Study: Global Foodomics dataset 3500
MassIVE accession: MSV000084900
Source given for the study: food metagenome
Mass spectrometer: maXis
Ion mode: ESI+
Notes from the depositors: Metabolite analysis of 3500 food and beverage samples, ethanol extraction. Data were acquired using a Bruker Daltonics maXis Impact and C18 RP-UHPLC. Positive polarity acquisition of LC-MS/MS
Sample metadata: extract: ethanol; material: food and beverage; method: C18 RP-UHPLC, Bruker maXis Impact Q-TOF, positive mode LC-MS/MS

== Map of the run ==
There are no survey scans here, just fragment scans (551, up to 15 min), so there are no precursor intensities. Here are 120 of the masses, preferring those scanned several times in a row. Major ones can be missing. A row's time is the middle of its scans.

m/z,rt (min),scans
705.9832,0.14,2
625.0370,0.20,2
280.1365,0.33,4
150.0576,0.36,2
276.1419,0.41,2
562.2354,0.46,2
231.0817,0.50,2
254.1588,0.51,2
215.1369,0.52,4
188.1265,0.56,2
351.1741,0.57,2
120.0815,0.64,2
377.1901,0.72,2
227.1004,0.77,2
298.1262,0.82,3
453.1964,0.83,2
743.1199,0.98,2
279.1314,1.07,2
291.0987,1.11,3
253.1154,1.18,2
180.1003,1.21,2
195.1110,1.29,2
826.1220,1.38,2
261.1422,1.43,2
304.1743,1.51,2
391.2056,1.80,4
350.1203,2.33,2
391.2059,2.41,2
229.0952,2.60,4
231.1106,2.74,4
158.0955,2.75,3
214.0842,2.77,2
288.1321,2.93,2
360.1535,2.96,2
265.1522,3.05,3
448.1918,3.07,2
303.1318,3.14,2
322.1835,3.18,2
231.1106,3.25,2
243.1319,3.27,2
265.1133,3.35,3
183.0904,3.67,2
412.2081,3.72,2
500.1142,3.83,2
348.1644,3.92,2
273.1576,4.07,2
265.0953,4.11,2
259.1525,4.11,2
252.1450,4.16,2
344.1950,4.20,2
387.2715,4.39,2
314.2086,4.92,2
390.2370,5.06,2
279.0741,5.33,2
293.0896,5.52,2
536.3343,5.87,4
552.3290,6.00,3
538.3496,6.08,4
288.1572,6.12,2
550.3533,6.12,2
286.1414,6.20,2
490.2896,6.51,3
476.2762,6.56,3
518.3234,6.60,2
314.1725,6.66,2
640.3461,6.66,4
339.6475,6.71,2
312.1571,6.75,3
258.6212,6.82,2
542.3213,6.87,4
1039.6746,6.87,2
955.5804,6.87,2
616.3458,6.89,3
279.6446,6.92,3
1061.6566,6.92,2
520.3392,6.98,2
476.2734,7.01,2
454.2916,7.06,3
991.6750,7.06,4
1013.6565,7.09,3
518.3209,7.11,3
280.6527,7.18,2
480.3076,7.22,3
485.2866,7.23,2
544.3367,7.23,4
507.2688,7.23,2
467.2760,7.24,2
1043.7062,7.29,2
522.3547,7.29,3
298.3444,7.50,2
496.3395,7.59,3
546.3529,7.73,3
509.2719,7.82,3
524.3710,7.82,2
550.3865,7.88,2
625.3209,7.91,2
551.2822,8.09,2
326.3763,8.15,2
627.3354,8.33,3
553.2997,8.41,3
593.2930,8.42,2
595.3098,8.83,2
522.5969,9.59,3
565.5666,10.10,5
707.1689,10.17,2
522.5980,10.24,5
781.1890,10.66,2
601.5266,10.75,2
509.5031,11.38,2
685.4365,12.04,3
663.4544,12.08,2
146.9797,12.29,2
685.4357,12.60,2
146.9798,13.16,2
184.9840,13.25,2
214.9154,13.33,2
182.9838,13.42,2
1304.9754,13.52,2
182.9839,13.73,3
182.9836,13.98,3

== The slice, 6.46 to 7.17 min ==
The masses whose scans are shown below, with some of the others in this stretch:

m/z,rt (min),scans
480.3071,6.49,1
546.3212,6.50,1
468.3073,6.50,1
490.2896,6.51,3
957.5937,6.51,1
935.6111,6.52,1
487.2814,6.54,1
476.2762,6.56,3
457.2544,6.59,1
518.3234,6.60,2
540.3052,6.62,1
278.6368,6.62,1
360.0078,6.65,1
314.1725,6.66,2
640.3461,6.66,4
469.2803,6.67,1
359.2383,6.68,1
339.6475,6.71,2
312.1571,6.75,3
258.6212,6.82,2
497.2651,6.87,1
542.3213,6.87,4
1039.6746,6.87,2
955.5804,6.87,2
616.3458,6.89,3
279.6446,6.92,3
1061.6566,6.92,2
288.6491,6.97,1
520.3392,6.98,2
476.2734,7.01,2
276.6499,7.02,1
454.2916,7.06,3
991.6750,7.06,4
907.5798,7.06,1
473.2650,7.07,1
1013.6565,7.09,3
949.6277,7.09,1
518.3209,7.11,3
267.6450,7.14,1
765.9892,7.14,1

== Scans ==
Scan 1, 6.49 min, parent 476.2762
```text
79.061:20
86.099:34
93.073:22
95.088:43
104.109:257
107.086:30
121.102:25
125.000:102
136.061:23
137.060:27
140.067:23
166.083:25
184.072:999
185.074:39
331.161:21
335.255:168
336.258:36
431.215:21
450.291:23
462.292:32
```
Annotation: Composition C23H43NO7P+; not identified further. Estimated probability 0.93. Class: Glycerophospholipids.
Peaks:
- 125.000 = C2H6O4P+
- 184.072 = C5H15NO4P+
- 335.255 = C21H35O3+

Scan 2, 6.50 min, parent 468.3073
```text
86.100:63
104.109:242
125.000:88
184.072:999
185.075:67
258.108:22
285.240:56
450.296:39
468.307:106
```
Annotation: LPC 14:0, C22H46NO7P, [M+H]+ (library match). (lysophosphatidylcholine).
Peaks:
- 125.000 = C2H6O4P+
- 184.072 = C5H15NO4P+
- 258.108 = C8H21NO6P+
- 285.240 = C17H33O3+
- 450.296 = C22H45NO6P+ (loss of H2O)
- 468.307 = C22H47NO7P+ (precursor)

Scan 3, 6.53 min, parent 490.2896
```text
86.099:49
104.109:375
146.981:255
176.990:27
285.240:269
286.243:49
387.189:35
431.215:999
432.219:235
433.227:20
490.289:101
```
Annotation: Appears at about the same time as scan 2, and together they fit one molecule, C22H46NO7P, as [M+H]+ there and [M+Na]+ here. Lipid LPC 14:0 (C22H46NO7P, [M+Na]+), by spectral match. Belongs to lysophosphatidylcholine.
Peaks:
- 146.981 = C2H5NaO4P+
- 285.240 = C17H33O3+
- 387.189 = C17H33NaO6P+
- 431.215 = C19H37NaO7P+ (loss of C3H9N)
- 490.289 = C22H46NNaO7P+ (precursor)

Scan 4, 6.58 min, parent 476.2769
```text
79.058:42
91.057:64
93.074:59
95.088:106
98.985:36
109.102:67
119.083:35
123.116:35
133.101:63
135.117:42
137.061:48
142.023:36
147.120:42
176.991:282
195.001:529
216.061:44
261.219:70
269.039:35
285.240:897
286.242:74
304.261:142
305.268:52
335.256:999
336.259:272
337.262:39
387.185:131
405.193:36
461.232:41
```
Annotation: Level 3: LPE 18:3 | C23H42NO7P | [M+H]+. The chain is known only by its carbons and double bonds.
Peaks:
- 109.102 = C8H13+
- 133.101 = C10H13+
- 135.117 = C10H15+
- 137.061 = C8H9O2+
- 216.061 = C5H15NO6P+
- 261.219 = C18H29O+
- 285.240 = C17H33O3+
- 304.261 = C20H34NO+
- 305.268 = C17H37O4+
- 335.256 = C21H35O3+

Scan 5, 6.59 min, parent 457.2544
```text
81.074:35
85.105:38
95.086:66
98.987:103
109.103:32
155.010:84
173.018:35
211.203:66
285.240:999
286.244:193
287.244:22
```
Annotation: Tentatively the lipid LPG 14:0 (C20H41O9P, [M+H]+). Estimated probability 0.68.
Peaks:
- 95.086 = C7H11+
- 155.010 = C3H8O5P+
- 211.203 = C14H27O+
- 285.240 = C17H33O3+

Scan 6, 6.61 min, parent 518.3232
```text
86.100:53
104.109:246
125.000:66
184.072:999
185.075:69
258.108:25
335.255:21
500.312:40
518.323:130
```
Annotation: Ion C26H49NO7P+, likely [M+H]+ of C26H48NO7P; structure open. Estimated probability 0.89. Class: Glycerophospholipids.
Peaks:
- 125.000 = C2H6O4P+
- 184.072 = C5H15NO4P+
- 500.312 = C26H47NO6P+ (loss of H2O)
- 518.323 = C26H49NO7P+ (precursor)

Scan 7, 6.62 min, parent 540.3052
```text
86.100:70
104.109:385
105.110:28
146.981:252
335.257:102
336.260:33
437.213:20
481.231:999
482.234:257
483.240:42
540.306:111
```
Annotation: Comes out with scan 6, and the two masses fit one molecule, C26H48NO7P, as [M+H]+ there and [M+Na]+ here. So this ion is probably C26H48NNaO7P+.
Peaks:
- 146.981 = C2H5NaO4P+
- 481.231 = C23H39NaO7P+ (loss of C3H9N)
- 540.306 = C26H48NNaO7P+ (precursor)

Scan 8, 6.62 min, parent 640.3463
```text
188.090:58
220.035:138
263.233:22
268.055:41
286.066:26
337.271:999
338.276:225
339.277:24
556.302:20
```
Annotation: Composition C29H55NO12P+; not identified further. Estimated probability 1.00. Class: Glycerophospholipids.
Peaks:
- 188.090 = C8H14NO4+
- 220.035 = C7H11NO5P+
- 268.055 = C8H15NO7P+
- 337.271 = C21H37O3+

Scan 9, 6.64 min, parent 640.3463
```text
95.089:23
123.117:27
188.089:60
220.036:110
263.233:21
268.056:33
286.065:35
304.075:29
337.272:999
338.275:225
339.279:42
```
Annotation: Composition C29H55NO12P+; not identified further. Estimated probability 1.00. Class: Glycerophospholipids.
Peaks:
- 188.089 = C8H14NO4+
- 220.036 = C7H11NO5P+
- 337.272 = C21H37O3+

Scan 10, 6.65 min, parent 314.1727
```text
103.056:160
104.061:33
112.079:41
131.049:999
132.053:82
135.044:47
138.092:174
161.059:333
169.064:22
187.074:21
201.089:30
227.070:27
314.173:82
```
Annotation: Composition C19H24NO3+; not identified further. Estimated probability 1.00.
Peaks:
- 103.056 = C8H7+
- 131.049 = C9H7O+
- 135.044 = C8H7O2+
- 138.092 = C8H12NO+
- 161.059 = C10H9O2+
- 314.173 = C19H24NO3+ (precursor)

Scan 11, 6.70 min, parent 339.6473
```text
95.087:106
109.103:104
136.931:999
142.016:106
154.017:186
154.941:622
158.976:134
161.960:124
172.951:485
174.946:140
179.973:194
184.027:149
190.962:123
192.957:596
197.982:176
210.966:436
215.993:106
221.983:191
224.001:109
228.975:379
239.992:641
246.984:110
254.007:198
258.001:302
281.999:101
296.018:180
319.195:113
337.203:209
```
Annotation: Small ions: 109.103 C8H13+, 95.087 C7H11+. No formula scored well. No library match.

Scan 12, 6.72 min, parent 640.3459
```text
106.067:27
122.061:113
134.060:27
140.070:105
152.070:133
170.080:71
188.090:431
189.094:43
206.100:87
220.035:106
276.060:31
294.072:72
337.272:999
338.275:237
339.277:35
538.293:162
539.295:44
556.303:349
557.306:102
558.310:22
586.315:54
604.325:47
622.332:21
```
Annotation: Ion C29H55NO12P+, likely [M+H]+ of C29H54NO12P; structure open. Estimated probability 0.98. Class: Glycerophospholipids.
Peaks:
- 122.061 = C7H8NO+
- 140.070 = C7H10NO2+
- 152.070 = C8H10NO2+
- 170.080 = C8H12NO3+
- 188.090 = C8H14NO4+
- 206.100 = C8H16NO5+
- 220.035 = C7H11NO5P+
- 337.272 = C21H37O3+
- 556.303 = C28H47NO8P+
- 586.315 = C29H49NO9P+ (loss of 3 H2O)
- 604.325 = C29H51NO10P+ (loss of 2 H2O)
Candidates for C29H54NO12P [M+H]+, with the chance of each:
- CCCCCC=CCC=CCCCCCCCC(=O)OCC(O)COP(=O)(O)OCCNCC1(O)OCC(O)C(O)C1O, p=44%
- CCCCCC=CCC=CCCCCCCCC(=O)OC(CO)COP(=O)(O)OCCNCC1(O)OCC(O)C(O)C1O, p=27%
- Hexosyl LPE 18:2, CCCCCC=CCC=CCCCCCCCC(=O)OC(CO)COP(=O)(O)OCCNC1OC(CO)C(O)C(O)C1O, p=6%
- something else, p=23%

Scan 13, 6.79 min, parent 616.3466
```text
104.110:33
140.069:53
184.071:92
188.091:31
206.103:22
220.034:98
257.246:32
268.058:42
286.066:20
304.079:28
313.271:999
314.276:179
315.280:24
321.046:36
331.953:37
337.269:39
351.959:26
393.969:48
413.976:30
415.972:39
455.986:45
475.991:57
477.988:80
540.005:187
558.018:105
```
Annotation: Composition C27H55NO12P+; not identified further. Estimated probability 0.96. Class: Glycerophospholipids.
Peaks:
- 140.069 = C7H10NO2+
- 313.271 = C19H37O3+

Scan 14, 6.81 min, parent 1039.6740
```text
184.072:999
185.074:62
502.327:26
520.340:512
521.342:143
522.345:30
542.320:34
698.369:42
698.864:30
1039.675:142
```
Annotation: Tentative composition C52H101N2O14P2+. Estimated probability 0.78. Class: Glycerophospholipids.
Peaks:
- 184.072 = C5H15NO4P+
- 698.369 = C28H62NO14P2+
- 1039.675 = C52H101N2O14P2+ (precursor)

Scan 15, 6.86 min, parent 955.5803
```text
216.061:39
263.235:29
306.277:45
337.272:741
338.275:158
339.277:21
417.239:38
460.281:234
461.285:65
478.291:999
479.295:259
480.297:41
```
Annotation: Tentative composition C46H89N2O14P2+. Estimated probability 0.82.
Peaks:
- 306.277 = C20H36NO+

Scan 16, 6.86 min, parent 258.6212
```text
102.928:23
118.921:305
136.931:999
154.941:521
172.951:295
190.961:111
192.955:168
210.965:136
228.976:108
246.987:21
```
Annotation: Reads as inorganic or metal-containing ion. Estimated probability 0.80.

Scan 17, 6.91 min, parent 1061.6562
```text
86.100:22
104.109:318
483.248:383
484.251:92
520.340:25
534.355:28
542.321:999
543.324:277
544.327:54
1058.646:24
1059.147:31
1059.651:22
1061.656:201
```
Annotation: Tentative composition C52H100N2NaO14P2+. Much of the strong signal is not assigned to this ion.

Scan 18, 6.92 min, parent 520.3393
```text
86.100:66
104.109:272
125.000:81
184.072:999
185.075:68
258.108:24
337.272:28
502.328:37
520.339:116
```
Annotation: C26H50NO7P, seen as [M+H]+: LPC 18:2. Class: lysophosphatidylcholine.
Peaks:
- 125.000 = C2H6O4P+
- 184.072 = C5H15NO4P+
- 502.328 = C26H49NO6P+ (loss of H2O)
- 520.339 = C26H51NO7P+ (precursor)

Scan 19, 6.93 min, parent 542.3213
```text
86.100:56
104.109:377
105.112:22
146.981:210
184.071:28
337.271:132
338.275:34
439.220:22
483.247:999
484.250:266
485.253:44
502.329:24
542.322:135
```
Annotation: Ion C26H50NNaO7P+, likely [M+Na]+ of C26H50NO7P; structure open. Estimated probability 0.99. Class: Glycerophospholipids.
Peaks:
- 146.981 = C2H5NaO4P+
- 483.247 = C23H41NaO7P+ (loss of C3H9N)
- 542.322 = C26H50NNaO7P+ (precursor)

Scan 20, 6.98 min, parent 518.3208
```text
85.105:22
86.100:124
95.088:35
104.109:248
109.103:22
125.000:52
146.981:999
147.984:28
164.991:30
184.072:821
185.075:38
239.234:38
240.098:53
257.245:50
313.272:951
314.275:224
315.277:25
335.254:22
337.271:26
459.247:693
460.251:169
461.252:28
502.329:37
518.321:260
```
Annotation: Level 3: C24H50NO7P | [M+Na]+ | LPC 16:0 or isomer. Belongs to lysophosphatidylcholine.
Peaks:
- 104.109 = C5H14NO+
- 109.103 = C8H13+
- 146.981 = C2H5NaO4P+
- 313.272 = C19H37O3+
- 459.247 = C21H41NaO7P+ (loss of C3H9N)
- 518.321 = C24H50NNaO7P+ (precursor)

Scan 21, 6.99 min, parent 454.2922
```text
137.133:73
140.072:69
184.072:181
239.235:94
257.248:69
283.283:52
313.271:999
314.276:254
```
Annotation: Composition C21H45NO7P+; not identified further. Estimated probability 1.00. Class: Glycerophospholipids.
Peaks:
- 137.133 = C10H17+
- 140.072 = C7H10NO2+
- 184.072 = C5H15NO4P+
- 239.235 = C16H31O+
- 257.248 = C16H33O2+
- 313.271 = C19H37O3+

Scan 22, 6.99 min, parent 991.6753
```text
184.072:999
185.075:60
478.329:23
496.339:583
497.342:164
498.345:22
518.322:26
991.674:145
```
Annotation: Appears at about the same time as scan 20, and together they fit one molecule, C24H50NO7P, as [M+Na]+ there and [2M+H]+ here. The ion is then C48H101N2O14P2+.
Peaks:
- 184.072 = C5H15NO4P+
- 991.674 = C48H101N2O14P2+ (precursor)

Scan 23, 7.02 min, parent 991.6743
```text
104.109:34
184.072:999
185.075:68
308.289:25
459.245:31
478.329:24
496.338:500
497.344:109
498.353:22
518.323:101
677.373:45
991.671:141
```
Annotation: Comes out with scan 20, and together they fit one molecule, C24H50NO7P, as [M+Na]+ there and [2M+H]+ here. So this ion is probably C48H101N2O14P2+.
Peaks:
- 184.072 = C5H15NO4P+
- 991.671 = C48H101N2O14P2+ (precursor)

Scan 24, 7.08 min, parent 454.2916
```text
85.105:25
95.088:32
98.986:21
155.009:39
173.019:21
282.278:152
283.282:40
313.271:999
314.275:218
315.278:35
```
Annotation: LPE 16:0, C21H44NO7P, [M+H]+; lysophosphatidylethanolamine by its class-specific fragments. Branching and the place of the chain on the backbone are not determined.
Peaks:
- 282.278 = C18H36NO+
- 313.271 = C19H37O3+

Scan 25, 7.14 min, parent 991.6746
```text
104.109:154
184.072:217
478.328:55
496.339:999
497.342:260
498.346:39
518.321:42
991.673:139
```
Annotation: Appears at about the same time as scan 20, and together they fit one molecule, C24H50NO7P, as [M+Na]+ there and [2M+H]+ here. The ion is then C48H101N2O14P2+.
Peaks:
- 184.072 = C5H15NO4P+
- 991.673 = C48H101N2O14P2+ (precursor)

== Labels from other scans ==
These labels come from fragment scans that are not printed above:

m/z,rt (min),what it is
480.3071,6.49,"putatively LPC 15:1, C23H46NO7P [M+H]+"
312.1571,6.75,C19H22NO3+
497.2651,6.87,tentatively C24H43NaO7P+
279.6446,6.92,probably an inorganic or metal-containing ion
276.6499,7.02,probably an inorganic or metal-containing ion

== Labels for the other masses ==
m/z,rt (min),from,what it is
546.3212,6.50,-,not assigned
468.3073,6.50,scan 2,"putatively LPC 14:0, C22H46NO7P [M+H]+"
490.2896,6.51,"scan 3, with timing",probably [M+Na]+ of the molecule that gives 468.3073 (putatively LPC 14:0)
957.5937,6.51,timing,probably [2M+Na]+ of the molecule that gives 468.3073 (putatively LPC 14:0)
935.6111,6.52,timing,probably [2M+H]+ of the molecule that gives 468.3073 (putatively LPC 14:0)
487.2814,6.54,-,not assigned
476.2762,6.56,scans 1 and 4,"LPE 18:3, C23H42NO7P [M+H]+"
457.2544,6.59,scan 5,"tentatively LPG 14:0, C20H41O9P [M+H]+"
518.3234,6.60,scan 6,probably C26H48NO7P [M+H]+
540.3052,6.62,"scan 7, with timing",probably [M+Na]+ of the molecule that gives 518.3234 (C26H48NO7P)
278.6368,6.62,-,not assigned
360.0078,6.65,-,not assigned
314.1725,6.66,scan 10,C19H24NO3+
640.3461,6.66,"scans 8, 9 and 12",probably C29H54NO12P [M+H]+
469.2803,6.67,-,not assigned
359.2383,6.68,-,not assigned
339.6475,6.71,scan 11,not assigned
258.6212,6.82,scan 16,probably an inorganic or metal-containing ion
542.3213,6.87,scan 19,probably C26H50NO7P [M+Na]+
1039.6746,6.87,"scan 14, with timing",probably [2M+H]+ of the molecule that gives 542.3213 (C26H50NO7P)
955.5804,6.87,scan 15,tentatively C46H89N2O14P2+
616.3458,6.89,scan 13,C27H55NO12P+
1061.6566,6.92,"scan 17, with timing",probably [2M+Na]+ of the molecule that gives 520.3392 (putatively LPC 18:2)
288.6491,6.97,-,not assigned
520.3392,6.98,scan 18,"putatively LPC 18:2, C26H50NO7P [M+H]+"
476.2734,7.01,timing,probably [M+Na]+ of the molecule that gives 454.2916 (LPE 16:0)
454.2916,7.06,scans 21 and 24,"LPE 16:0, C21H44NO7P [M+H]+"
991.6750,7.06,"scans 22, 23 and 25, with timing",probably [2M+H]+ of the molecule that gives 518.3209 (tentatively LPC 16:0 or an isomer)
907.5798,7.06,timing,probably [2M+H]+ of the molecule that gives 454.2916 (LPE 16:0)
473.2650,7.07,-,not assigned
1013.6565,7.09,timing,probably [2M+Na]+ of the molecule that gives 518.3209 (tentatively LPC 16:0 or an isomer)
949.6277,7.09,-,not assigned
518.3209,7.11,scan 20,"tentatively LPC 16:0 or an isomer, C24H50NO7P [M+Na]+"
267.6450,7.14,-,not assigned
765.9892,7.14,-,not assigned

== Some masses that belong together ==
- At 6.50 min, 4 masses probably come from one molecule, putatively LPC 14:0 (C22H46NO7P): 468.3073 [M+H]+, 490.2896 [M+Na]+, 935.6111 [2M+H]+ and 957.5937 [2M+Na]+.
- At 6.60 min, 2 masses probably come from one molecule, C26H48NO7P: 518.3234 [M+H]+ and 540.3052 [M+Na]+.
- At 6.87 min, 2 masses probably come from one molecule, C26H50NO7P: 542.3213 [M+Na]+ and 1039.6746 [2M+H]+.
- At 6.98 min, 2 masses probably come from one molecule, putatively LPC 18:2 (C26H50NO7P): 520.3392 [M+H]+ and 1061.6566 [2M+Na]+.
- At 7.06 min, 3 masses probably come from one molecule, LPE 16:0 (C21H44NO7P): 454.2916 [M+H]+, 476.2734 [M+Na]+ and 907.5798 [2M+H]+.
- At 7.11 min, 3 masses probably come from one molecule, tentatively LPC 16:0 or an isomer (C24H50NO7P): 518.3209 [M+Na]+, 991.6750 [2M+H]+ and 1013.6565 [2M+Na]+.